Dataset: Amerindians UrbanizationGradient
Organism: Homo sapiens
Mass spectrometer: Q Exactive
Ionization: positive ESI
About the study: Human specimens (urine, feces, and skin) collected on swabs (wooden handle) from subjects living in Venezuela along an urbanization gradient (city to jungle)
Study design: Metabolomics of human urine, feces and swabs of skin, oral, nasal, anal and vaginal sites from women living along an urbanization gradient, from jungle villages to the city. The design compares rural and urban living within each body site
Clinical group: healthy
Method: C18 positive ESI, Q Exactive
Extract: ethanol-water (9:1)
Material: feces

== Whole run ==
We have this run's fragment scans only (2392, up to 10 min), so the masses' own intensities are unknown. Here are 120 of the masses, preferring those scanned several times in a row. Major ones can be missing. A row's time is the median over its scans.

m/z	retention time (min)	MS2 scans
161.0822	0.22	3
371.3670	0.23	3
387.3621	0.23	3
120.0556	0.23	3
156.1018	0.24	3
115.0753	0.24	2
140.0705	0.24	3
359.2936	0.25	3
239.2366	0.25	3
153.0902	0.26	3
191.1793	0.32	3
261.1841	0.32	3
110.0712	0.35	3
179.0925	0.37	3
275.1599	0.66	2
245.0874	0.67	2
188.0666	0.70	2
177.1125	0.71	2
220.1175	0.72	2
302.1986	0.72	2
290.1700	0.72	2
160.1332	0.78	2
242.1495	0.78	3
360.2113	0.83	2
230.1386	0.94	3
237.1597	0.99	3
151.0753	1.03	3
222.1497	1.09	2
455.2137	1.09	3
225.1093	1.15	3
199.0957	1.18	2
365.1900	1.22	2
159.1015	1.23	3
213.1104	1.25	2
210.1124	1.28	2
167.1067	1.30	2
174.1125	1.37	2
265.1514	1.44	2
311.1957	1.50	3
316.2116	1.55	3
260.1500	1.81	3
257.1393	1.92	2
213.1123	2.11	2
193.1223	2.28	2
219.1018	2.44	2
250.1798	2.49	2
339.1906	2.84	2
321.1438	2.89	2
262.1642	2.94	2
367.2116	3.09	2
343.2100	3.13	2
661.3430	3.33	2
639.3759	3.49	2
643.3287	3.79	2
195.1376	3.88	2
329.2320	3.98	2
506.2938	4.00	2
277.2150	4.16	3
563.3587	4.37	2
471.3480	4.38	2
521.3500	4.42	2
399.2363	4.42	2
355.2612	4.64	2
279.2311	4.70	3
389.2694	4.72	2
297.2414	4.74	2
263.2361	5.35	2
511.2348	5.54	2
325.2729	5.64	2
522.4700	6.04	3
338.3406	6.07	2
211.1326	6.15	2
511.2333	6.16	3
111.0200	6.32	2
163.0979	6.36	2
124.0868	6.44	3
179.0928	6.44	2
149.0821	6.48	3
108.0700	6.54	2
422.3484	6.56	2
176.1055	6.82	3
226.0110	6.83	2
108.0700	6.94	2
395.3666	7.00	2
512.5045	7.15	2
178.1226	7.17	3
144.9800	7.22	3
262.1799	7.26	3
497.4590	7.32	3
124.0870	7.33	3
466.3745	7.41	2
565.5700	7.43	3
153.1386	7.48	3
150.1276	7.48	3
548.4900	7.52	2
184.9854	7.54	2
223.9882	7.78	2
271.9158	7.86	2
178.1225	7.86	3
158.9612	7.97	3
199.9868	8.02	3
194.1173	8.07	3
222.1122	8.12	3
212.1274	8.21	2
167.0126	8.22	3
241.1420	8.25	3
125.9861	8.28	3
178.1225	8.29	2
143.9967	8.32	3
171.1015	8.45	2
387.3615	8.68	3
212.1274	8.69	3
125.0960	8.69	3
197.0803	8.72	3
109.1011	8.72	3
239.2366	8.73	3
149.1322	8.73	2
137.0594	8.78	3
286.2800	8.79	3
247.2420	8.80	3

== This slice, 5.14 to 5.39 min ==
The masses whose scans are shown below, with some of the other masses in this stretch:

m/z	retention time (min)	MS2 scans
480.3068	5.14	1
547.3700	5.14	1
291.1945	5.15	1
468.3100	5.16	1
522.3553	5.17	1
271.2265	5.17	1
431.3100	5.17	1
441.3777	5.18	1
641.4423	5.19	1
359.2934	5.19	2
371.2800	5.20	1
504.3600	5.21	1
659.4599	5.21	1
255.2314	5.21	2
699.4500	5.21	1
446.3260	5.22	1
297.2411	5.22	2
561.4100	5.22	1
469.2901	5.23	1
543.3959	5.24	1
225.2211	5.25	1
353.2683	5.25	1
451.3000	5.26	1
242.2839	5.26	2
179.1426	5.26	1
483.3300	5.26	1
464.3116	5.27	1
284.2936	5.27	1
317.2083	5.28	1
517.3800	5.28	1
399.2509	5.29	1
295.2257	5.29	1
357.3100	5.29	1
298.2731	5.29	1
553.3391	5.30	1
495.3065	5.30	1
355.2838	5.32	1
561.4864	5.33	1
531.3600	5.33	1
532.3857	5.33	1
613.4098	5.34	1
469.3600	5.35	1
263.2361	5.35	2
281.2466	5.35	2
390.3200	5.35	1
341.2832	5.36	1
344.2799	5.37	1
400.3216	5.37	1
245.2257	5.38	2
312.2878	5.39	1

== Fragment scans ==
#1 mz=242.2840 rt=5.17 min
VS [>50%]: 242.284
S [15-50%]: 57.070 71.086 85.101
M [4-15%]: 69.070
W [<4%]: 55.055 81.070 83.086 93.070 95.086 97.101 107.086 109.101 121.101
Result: Composition C16H36N+; not identified further.
Annotated peaks:
  242.284 C16H36N+ precursor
  97.101 C7H13+
  85.101 C6H13+
  83.086 C6H11+
  71.086 C5H11+
  69.070 C5H9+
  57.070 C4H9+
  55.055 C4H7+

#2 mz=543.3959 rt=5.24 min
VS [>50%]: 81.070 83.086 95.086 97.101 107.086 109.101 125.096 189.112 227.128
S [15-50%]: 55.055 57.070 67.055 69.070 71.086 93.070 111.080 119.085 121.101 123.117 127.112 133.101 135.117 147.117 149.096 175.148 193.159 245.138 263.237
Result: Small ions: 147.117 C11H15+, 135.117 C10H15+, 133.101 C10H13+, 123.117 C9H15+, 119.085 C9H11+, 109.101 C8H13+, 107.086 C8H11+, 97.101 C7H13+, 95.086 C7H11+, 93.070 C7H9+, 83.086 C6H11+, 81.070 C6H9+, 71.086 C5H11+, 69.070 C5H9+, 67.055 C5H7+, 57.070 C4H9+, 55.055 C4H7+.

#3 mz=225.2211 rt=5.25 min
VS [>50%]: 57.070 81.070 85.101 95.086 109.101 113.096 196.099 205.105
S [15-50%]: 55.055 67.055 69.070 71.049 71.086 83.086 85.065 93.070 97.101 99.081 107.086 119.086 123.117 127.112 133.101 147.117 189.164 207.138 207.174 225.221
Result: Ion C15H29O+, likely [M+H]+ of C15H28O; structure open.
Annotated peaks:
  225.221 C15H29O+ precursor
  127.112 C8H15O+ (loss of C7H14)
  123.117 C9H15+
  113.096 C7H13O+
  109.101 C8H13+
  107.086 C8H11+
  99.081 C6H11O+
  97.101 C7H13+
  95.086 C7H11+
  93.070 C7H9+
  85.101 C6H13+
  85.065 C5H9O+
  83.086 C6H11+
  81.070 C6H9+
  71.086 C5H11+
  71.049 C4H7O+
  69.070 C5H9+
  67.055 C5H7+
  57.070 C4H9+
  55.055 C4H7+

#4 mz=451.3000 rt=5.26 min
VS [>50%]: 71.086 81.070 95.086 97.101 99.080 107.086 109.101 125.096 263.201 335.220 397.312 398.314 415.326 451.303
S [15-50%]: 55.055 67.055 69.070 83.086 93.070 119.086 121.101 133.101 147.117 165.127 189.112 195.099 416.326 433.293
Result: Ion formula probably C24H44NaO6+.
Annotated peaks:
  451.303 C24H44NaO6+ precursor
  433.293 C24H42NaO5+ (loss of H2O)
  335.220 C18H32NaO4+
  263.201 C17H27O2+
  195.099 C9H16NaO3+
  189.112 C9H17O4+
  165.127 C11H17O+
  147.117 C11H15+
  133.101 C10H13+
  119.086 C9H11+
  109.101 C8H13+
  107.086 C8H11+
  99.080 C6H11O+
  97.101 C7H13+
  95.086 C7H11+
  93.070 C7H9+
  83.086 C6H11+
  81.070 C6H9+
  71.086 C5H11+
  69.070 C5H9+
  67.055 C5H7+
  55.055 C4H7+

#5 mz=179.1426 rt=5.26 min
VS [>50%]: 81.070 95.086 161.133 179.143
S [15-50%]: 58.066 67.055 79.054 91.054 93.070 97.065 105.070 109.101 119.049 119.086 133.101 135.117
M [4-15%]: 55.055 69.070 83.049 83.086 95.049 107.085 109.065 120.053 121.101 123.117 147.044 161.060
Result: Composition C12H19O+; not identified further.
Annotated peaks:
  179.143 C12H19O+ precursor
  161.133 C12H17+ (loss of H2O)
  135.117 C10H15+ (loss of C2H4O)
  133.101 C10H13+ (loss of C2H6O)
  123.117 C9H15+ (loss of C3H4O)
  119.086 C9H11+ (loss of C3H8O)
  109.101 C8H13+ (loss of C4H6O)
  109.065 C7H9O+ (loss of C5H10)
  107.085 C8H11+ (loss of C4H8O)
  105.070 C8H9+ (loss of C4H10O)
  97.065 C6H9O+ (loss of C6H10)
  95.086 C7H11+ (loss of C5H8O)
  95.049 C6H7O+ (loss of C6H12)
  93.070 C7H9+ (loss of C5H10O)
  91.054 C7H7+ (loss of C5H12O)
  83.086 C6H11+ (loss of C6H8O)
  83.049 C5H7O+ (loss of C7H12)
  81.070 C6H9+ (loss of C6H10O)
  79.054 C6H7+
  69.070 C5H9+
  67.055 C5H7+
  55.055 C4H7+

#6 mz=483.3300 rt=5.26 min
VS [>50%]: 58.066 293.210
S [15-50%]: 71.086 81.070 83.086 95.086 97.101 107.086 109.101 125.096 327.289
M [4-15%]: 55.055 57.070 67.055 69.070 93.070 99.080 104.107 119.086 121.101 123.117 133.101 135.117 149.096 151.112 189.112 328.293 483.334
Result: Small ions: 135.117 C10H15+, 133.101 C10H13+, 123.117 C9H15+, 119.086 C9H11+, 109.101 C8H13+, 107.086 C8H11+, 104.107 C5H14NO+, 97.101 C7H13+, 95.086 C7H11+, 93.070 C7H9+, 83.086 C6H11+, 81.070 C6H9+, 71.086 C5H11+, 69.070 C5H9+, 67.055 C5H7+, 58.066 C3H8N+, 57.070 C4H9+, 55.055 C4H7+.

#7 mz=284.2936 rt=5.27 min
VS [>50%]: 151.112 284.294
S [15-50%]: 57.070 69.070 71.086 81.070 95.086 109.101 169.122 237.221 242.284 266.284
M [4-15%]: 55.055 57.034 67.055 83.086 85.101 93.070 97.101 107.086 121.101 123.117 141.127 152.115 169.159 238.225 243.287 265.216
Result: Composition C18H38NO+; not identified further.
Possible structures for C18H37NO [M+H]+ (probability):
  2-aminooctadec-3-en-1-ol, CCCCCCCCCCCCCCC=CC(N)CO: 0.07
  1-aminooctadec-3-en-2-ol, CCCCCCCCCCCCCCC=CC(O)CN: 0.03
  not listed: 0.90
Annotated peaks:
  284.294 C18H38NO+ precursor
  266.284 C18H36N+ (loss of H2O)
  242.284 C16H36N+ (loss of C2H2O)
  169.159 C11H21O+
  141.127 C9H17O+
  123.117 C9H15+
  109.101 C8H13+
  107.086 C8H11+
  97.101 C7H13+
  95.086 C7H11+
  93.070 C7H9+
  85.101 C6H13+
  83.086 C6H11+
  81.070 C6H9+
  71.086 C5H11+
  69.070 C5H9+
  67.055 C5H7+
  57.070 C4H9+
  57.034 C3H5O+
  55.055 C4H7+

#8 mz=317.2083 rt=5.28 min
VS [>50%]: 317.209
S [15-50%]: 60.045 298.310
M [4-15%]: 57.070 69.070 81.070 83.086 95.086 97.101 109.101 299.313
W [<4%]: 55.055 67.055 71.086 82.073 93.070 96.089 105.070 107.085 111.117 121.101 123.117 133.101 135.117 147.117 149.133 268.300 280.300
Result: Ion formula probably C18H30NaO3+.
Annotated peaks:
  317.209 C18H30NaO3+ precursor
  149.133 C11H17+
  147.117 C11H15+
  135.117 C10H15+
  133.101 C10H13+
  123.117 C9H15+
  111.117 C8H15+
  109.101 C8H13+
  107.085 C8H11+
  105.070 C8H9+
  97.101 C7H13+
  95.086 C7H11+
  93.070 C7H9+
  83.086 C6H11+
  81.070 C6H9+
  71.086 C5H11+
  69.070 C5H9+
  67.055 C5H7+
  57.070 C4H9+
  55.055 C4H7+

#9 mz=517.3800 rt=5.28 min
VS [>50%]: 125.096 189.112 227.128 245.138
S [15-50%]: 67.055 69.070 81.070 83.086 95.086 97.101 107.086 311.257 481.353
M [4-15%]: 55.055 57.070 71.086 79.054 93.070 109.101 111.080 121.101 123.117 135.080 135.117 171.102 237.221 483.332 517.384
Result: Small ions: 135.117 C10H15+, 123.117 C9H15+, 109.101 C8H13+, 107.086 C8H11+, 97.101 C7H13+, 95.086 C7H11+, 93.070 C7H9+, 83.086 C6H11+, 81.070 C6H9+, 79.054 C6H7+, 71.086 C5H11+, 69.070 C5H9+, 67.055 C5H7+, 57.070 C4H9+, 55.055 C4H7+.

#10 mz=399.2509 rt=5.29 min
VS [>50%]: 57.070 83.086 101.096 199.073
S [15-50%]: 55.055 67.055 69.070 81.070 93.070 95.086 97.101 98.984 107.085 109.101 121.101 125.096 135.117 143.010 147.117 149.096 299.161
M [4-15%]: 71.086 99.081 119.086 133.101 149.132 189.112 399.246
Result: Tentatively Tri(butoxyethyl)phosphate, CCCCOCCOP(=O)(OCCOCCCC)OCCOCCCC (C18H39O7P, [M+H]+).
Possible structures for C18H39O7P [M+H]+ (probability):
  Tri(butoxyethyl)phosphate, CCCCOCCOP(=O)(OCCOCCCC)OCCOCCCC: 0.67
  tris[2-(2-methylpropoxy)ethyl] phosphate, CC(C)COCCOP(=O)(OCCOCC(C)C)OCCOCC(C)C: 0.03
  tris(2-butan-2-yloxyethyl) phosphate, CCC(C)OCCOP(=O)(OCCOC(C)CC)OCCOC(C)CC: 0.03
  not listed: 0.27
Annotated peaks:
  399.246 C18H40O7P+ precursor
  299.161 C12H28O6P+
  199.073 C6H16O5P+
  189.112 C9H17O4+
  149.132 C11H17+
  149.096 C10H13O+
  147.117 C11H15+
  143.010 C2H8O5P+
  135.117 C10H15+
  133.101 C10H13+
  119.086 C9H11+
  109.101 C8H13+
  107.085 C8H11+
  101.096 C6H13O+
  99.081 C6H11O+
  98.984 H4O4P+
  97.101 C7H13+
  95.086 C7H11+
  93.070 C7H9+
  83.086 C6H11+
  81.070 C6H9+
  71.086 C5H11+
  69.070 C5H9+
  67.055 C5H7+
  57.070 C4H9+
  55.055 C4H7+

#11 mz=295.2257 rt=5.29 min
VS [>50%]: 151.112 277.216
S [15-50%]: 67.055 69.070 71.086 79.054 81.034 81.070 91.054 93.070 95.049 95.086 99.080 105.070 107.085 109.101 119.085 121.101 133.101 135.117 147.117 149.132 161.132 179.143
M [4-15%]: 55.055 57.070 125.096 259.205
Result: Ion C18H31O3+, likely [M+H]+ of C18H30O3; structure open.
Annotated peaks:
  277.216 C18H29O2+ (loss of H2O)
  259.205 C18H27O+ (loss of 2 H2O)
  179.143 C12H19O+
  161.132 C12H17+
  151.112 C10H15O+
  149.132 C11H17+
  147.117 C11H15+
  135.117 C10H15+
  133.101 C10H13+
  119.085 C9H11+
  109.101 C8H13+
  107.085 C8H11+
  105.070 C8H9+
  99.080 C6H11O+
  95.086 C7H11+
  95.049 C6H7O+
  93.070 C7H9+
  91.054 C7H7+
  81.070 C6H9+
  81.034 C5H5O+
  79.054 C6H7+
  71.086 C5H11+
  69.070 C5H9+
  67.055 C5H7+
  57.070 C4H9+
  55.055 C4H7+

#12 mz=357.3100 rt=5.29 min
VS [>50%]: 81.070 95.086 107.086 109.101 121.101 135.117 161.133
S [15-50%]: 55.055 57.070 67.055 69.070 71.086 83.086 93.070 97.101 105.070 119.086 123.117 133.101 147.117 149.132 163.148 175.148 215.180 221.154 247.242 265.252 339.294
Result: Ranked ion formulas (unconfirmed): C20H41N2O3+, score 0.90. If right, neutral C20H40N2O3, [M+H]+. Under C20H41N2O3+: fragment formulas: 265.252 C18H33O+, 247.242 C18H31+, 175.148 C13H19+, 163.148 C12H19+, 161.133 C12H17+, 149.132 C11H17+, 147.117 C11H15+, 135.117 C10H15+, 133.101 C10H13+, 123.117 C9H15+, 119.086 C9H11+, 109.101 C8H13+, 107.086 C8H11+, 105.070 C8H9+, 97.101 C7H13+, 95.086 C7H11+, 93.070 C7H9+, 83.086 C6H11+, 81.070 C6H9+, 71.086 C5H11+, 69.070 C5H9+, 67.055 C5H7+, 57.070 C4H9+, 55.055 C4H7+.

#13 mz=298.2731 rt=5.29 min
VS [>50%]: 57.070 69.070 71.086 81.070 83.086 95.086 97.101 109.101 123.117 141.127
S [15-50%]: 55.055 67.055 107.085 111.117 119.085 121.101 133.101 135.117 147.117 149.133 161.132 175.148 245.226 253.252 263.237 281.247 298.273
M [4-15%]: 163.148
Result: Composition C18H36NO2+; not identified further.
Annotated peaks:
  298.273 C18H36NO2+ precursor
  281.247 C18H33O2+ (loss of NH3)
  263.237 C18H31O+ (loss of H2O + NH3)
  253.252 C17H33O+ (loss of CH3NO)
  245.226 C18H29+ (loss of 2 H2O + NH3)
  163.148 C12H19+
  161.132 C12H17+
  149.133 C11H17+
  147.117 C11H15+
  141.127 C9H17O+
  135.117 C10H15+
  133.101 C10H13+
  123.117 C9H15+
  119.085 C9H11+
  111.117 C8H15+
  109.101 C8H13+
  107.085 C8H11+
  97.101 C7H13+
  95.086 C7H11+
  83.086 C6H11+
  81.070 C6H9+
  71.086 C5H11+
  69.070 C5H9+
  67.055 C5H7+
  57.070 C4H9+
  55.055 C4H7+

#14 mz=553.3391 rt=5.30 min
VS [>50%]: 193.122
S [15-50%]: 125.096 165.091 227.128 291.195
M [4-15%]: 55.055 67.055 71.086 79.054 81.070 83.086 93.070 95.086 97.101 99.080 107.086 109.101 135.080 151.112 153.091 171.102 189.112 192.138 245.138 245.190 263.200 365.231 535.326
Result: Small ions: 109.101 C8H13+, 107.086 C8H11+, 97.101 C7H13+, 95.086 C7H11+, 93.070 C7H9+, 83.086 C6H11+, 81.070 C6H9+, 79.054 C6H7+, 71.086 C5H11+, 67.055 C5H7+, 55.055 C4H7+. Ranked ion formulas (unconfirmed): C30H49O9+, score 0.34.

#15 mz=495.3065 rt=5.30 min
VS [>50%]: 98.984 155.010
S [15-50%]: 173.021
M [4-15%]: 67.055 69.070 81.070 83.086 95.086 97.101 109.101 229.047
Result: Ion C24H48O8P+, likely [M+H]+ of C24H47O8P; structure open. Class: Glycerophospholipids.
Annotated peaks:
  229.047 C6H14O7P+
  173.021 C3H10O6P+
  155.010 C3H8O5P+
  109.101 C8H13+
  98.984 H4O4P+
  97.101 C7H13+
  95.086 C7H11+
  83.086 C6H11+
  81.070 C6H9+
  69.070 C5H9+
  67.055 C5H7+

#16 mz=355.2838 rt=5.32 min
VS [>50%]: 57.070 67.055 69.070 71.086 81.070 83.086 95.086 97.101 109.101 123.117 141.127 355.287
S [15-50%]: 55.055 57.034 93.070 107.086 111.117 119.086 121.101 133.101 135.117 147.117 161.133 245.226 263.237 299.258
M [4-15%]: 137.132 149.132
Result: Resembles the [M+H]+ spectrum of MG 18:1 (m/z 357.2999); the precursor differs by -H2. That gives C21H38O4 ([M+H]+). Probably two fewer hydrogens (one more ring or double bond); the site is not known. The formula is firmer than the structure.
Annotated peaks:
  355.287 C21H39O4+ precursor
  263.237 C18H31O+ (loss of C3H8O3)
  245.226 C18H29+
  161.133 C12H17+
  149.132 C11H17+
  147.117 C11H15+
  137.132 C10H17+
  135.117 C10H15+
  133.101 C10H13+
  123.117 C9H15+
  119.086 C9H11+
  111.117 C8H15+
  109.101 C8H13+
  107.086 C8H11+
  97.101 C7H13+
  95.086 C7H11+
  93.070 C7H9+
  83.086 C6H11+
  81.070 C6H9+
  71.086 C5H11+
  69.070 C5H9+
  67.055 C5H7+
  57.070 C4H9+
  57.034 C3H5O+
  55.055 C4H7+

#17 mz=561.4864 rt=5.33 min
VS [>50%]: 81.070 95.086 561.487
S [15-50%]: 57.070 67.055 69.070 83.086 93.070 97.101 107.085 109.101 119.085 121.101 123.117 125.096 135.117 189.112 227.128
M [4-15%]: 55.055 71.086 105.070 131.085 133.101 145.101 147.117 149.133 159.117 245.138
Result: Composition C36H65O4+; not identified further.
Annotated peaks:
  561.487 C36H65O4+ precursor
  227.128 C12H19O4+
  189.112 C9H17O4+
  159.117 C12H15+
  149.133 C11H17+
  147.117 C11H15+
  145.101 C11H13+
  135.117 C10H15+
  133.101 C10H13+
  131.085 C10H11+
  123.117 C9H15+
  119.085 C9H11+
  109.101 C8H13+
  107.085 C8H11+
  105.070 C8H9+
  97.101 C7H13+
  95.086 C7H11+
  93.070 C7H9+
  83.086 C6H11+
  81.070 C6H9+
  71.086 C5H11+
  69.070 C5H9+
  67.055 C5H7+
  57.070 C4H9+
  55.055 C4H7+

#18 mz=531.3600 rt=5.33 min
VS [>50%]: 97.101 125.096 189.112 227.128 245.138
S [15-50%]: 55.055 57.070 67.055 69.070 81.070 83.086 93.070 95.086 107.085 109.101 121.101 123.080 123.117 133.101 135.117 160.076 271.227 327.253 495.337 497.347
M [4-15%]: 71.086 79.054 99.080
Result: Small ions: 135.117 C10H15+, 133.101 C10H13+, 123.117 C9H15+, 109.101 C8H13+, 107.085 C8H11+, 97.101 C7H13+, 95.086 C7H11+, 93.070 C7H9+, 83.086 C6H11+, 81.070 C6H9+, 79.054 C6H7+, 71.086 C5H11+, 69.070 C5H9+, 67.055 C5H7+, 57.070 C4H9+, 55.055 C4H7+.

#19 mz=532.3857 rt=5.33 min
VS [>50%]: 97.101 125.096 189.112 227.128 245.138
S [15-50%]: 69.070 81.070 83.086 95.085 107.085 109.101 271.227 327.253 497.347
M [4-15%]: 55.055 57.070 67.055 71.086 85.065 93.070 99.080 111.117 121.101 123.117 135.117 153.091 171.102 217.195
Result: Ion formula probably C28H54NO8+.
Annotated peaks:
  497.347 C28H49O7+ (loss of H2O + NH3)
  327.253 C19H35O4+
  271.227 C16H31O3+
  245.138 C12H21O5+
  227.128 C12H19O4+
  217.195 C16H25+
  189.112 C9H17O4+
  171.102 C9H15O3+
  153.091 C9H13O2+
  135.117 C10H15+
  123.117 C9H15+
  111.117 C8H15+
  109.101 C8H13+
  107.085 C8H11+
  99.080 C6H11O+
  97.101 C7H13+
  95.085 C7H11+
  93.070 C7H9+
  85.065 C5H9O+
  83.086 C6H11+
  81.070 C6H9+
  71.086 C5H11+
  69.070 C5H9+
  67.055 C5H7+
  57.070 C4H9+
  55.055 C4H7+

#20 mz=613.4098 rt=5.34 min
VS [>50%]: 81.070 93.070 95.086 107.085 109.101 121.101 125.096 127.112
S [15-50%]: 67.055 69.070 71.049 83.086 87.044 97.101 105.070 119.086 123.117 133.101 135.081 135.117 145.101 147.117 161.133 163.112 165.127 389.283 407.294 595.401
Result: Ion formula probably C37H57O7+. This ion alone may not settle the call.
Annotated peaks:
  595.401 C37H55O6+ (loss of H2O)
  407.294 C28H39O2+
  389.283 C28H37O+
  165.127 C11H17O+
  163.112 C11H15O+
  161.133 C12H17+
  147.117 C11H15+
  145.101 C11H13+
  135.117 C10H15+
  135.081 C9H11O+
  133.101 C10H13+
  127.112 C8H15O+
  123.117 C9H15+
  119.086 C9H11+
  109.101 C8H13+
  107.085 C8H11+
  105.070 C8H9+
  97.101 C7H13+
  95.086 C7H11+
  93.070 C7H9+
  87.044 C4H7O2+
  83.086 C6H11+
  81.070 C6H9+
  71.049 C4H7O+
  69.070 C5H9+
  67.055 C5H7+

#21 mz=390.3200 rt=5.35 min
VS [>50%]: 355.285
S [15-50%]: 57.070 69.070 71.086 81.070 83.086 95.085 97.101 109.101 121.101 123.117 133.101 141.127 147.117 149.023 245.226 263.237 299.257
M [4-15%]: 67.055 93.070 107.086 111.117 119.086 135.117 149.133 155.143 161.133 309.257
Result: A weak lead: MG 18:1;O, C21H40O5, [M+NH4]+.
Annotated peaks:
  355.285 C21H39O4+ (loss of H2O + NH3)
  299.257 C18H35O3+ (loss of C3H9NO2)
  263.237 C18H31O+
  245.226 C18H29+
  161.133 C12H17+
  155.143 C10H19O+
  149.133 C11H17+
  147.117 C11H15+
  141.127 C9H17O+
  135.117 C10H15+
  133.101 C10H13+
  123.117 C9H15+
  119.086 C9H11+
  111.117 C8H15+
  109.101 C8H13+
  107.086 C8H11+
  97.101 C7H13+
  95.085 C7H11+
  93.070 C7H9+
  83.086 C6H11+
  81.070 C6H9+
  71.086 C5H11+
  69.070 C5H9+
  67.055 C5H7+
  57.070 C4H9+

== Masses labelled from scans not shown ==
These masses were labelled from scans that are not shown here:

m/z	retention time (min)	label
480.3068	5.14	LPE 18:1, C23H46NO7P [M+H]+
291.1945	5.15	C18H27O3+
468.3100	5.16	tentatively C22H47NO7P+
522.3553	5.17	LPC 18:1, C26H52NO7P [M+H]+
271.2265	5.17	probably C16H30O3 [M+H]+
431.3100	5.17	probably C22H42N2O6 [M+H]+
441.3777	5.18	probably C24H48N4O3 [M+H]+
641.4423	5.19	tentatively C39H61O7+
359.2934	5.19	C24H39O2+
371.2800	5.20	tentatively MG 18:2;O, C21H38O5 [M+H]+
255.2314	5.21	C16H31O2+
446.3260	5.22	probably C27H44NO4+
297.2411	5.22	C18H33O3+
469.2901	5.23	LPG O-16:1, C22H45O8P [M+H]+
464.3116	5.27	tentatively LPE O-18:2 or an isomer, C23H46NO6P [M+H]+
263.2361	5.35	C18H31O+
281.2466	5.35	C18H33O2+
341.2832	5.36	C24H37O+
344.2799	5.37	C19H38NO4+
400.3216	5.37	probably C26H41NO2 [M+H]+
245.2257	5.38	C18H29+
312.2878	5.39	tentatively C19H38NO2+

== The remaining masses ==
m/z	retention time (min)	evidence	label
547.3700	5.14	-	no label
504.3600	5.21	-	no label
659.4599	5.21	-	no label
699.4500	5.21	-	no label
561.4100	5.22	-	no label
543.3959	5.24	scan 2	no label
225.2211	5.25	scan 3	probably C15H28O [M+H]+
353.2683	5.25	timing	probably [M+H-H2O]+ of the molecule that gives 371.2800 (tentatively MG 18:2;O)
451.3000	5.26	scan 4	tentatively C24H44NaO6+
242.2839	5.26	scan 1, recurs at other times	C16H36N+ (perhaps background, or a peak's tail)
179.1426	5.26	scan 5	C12H19O+
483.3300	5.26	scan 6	no label
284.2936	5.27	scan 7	C18H38NO+
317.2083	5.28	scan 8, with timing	probably [M+Na]+ of the molecule that gives 295.2257 (C18H30O3)
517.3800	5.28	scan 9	no label
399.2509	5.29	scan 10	tentatively Tri(butoxyethyl)phosphate, C18H39O7P [M+H]+, usually a lab contaminant
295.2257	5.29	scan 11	probably C18H30O3 [M+H]+
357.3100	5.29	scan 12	no label
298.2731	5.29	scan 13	C18H36NO2+
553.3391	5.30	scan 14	no label
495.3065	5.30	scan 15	probably C24H47O8P [M+H]+
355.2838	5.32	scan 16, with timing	probably [M+H-H2O]+ of the molecule that gives 390.3200 (tentatively MG 18:1;O)
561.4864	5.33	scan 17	C36H65O4+
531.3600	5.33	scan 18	no label
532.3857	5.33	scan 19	tentatively C28H54NO8+
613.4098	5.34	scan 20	tentatively C37H57O7+
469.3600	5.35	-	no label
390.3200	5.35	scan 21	tentatively MG 18:1;O, C21H40O5 [M+NH4]+

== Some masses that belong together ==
- At 5.20 min, 2 masses probably come from one molecule, tentatively MG 18:2;O (C21H38O5): 371.2800 [M+H]+ and 353.2683 [M+H-H2O]+.
- At 5.29 min, 2 masses probably come from one molecule, C18H30O3: 295.2257 [M+H]+ and 317.2083 [M+Na]+.
- At 5.35 min, 2 masses probably come from one molecule, tentatively MG 18:1;O (C21H40O5): 390.3200 [M+NH4]+ and 355.2838 [M+H-H2O]+.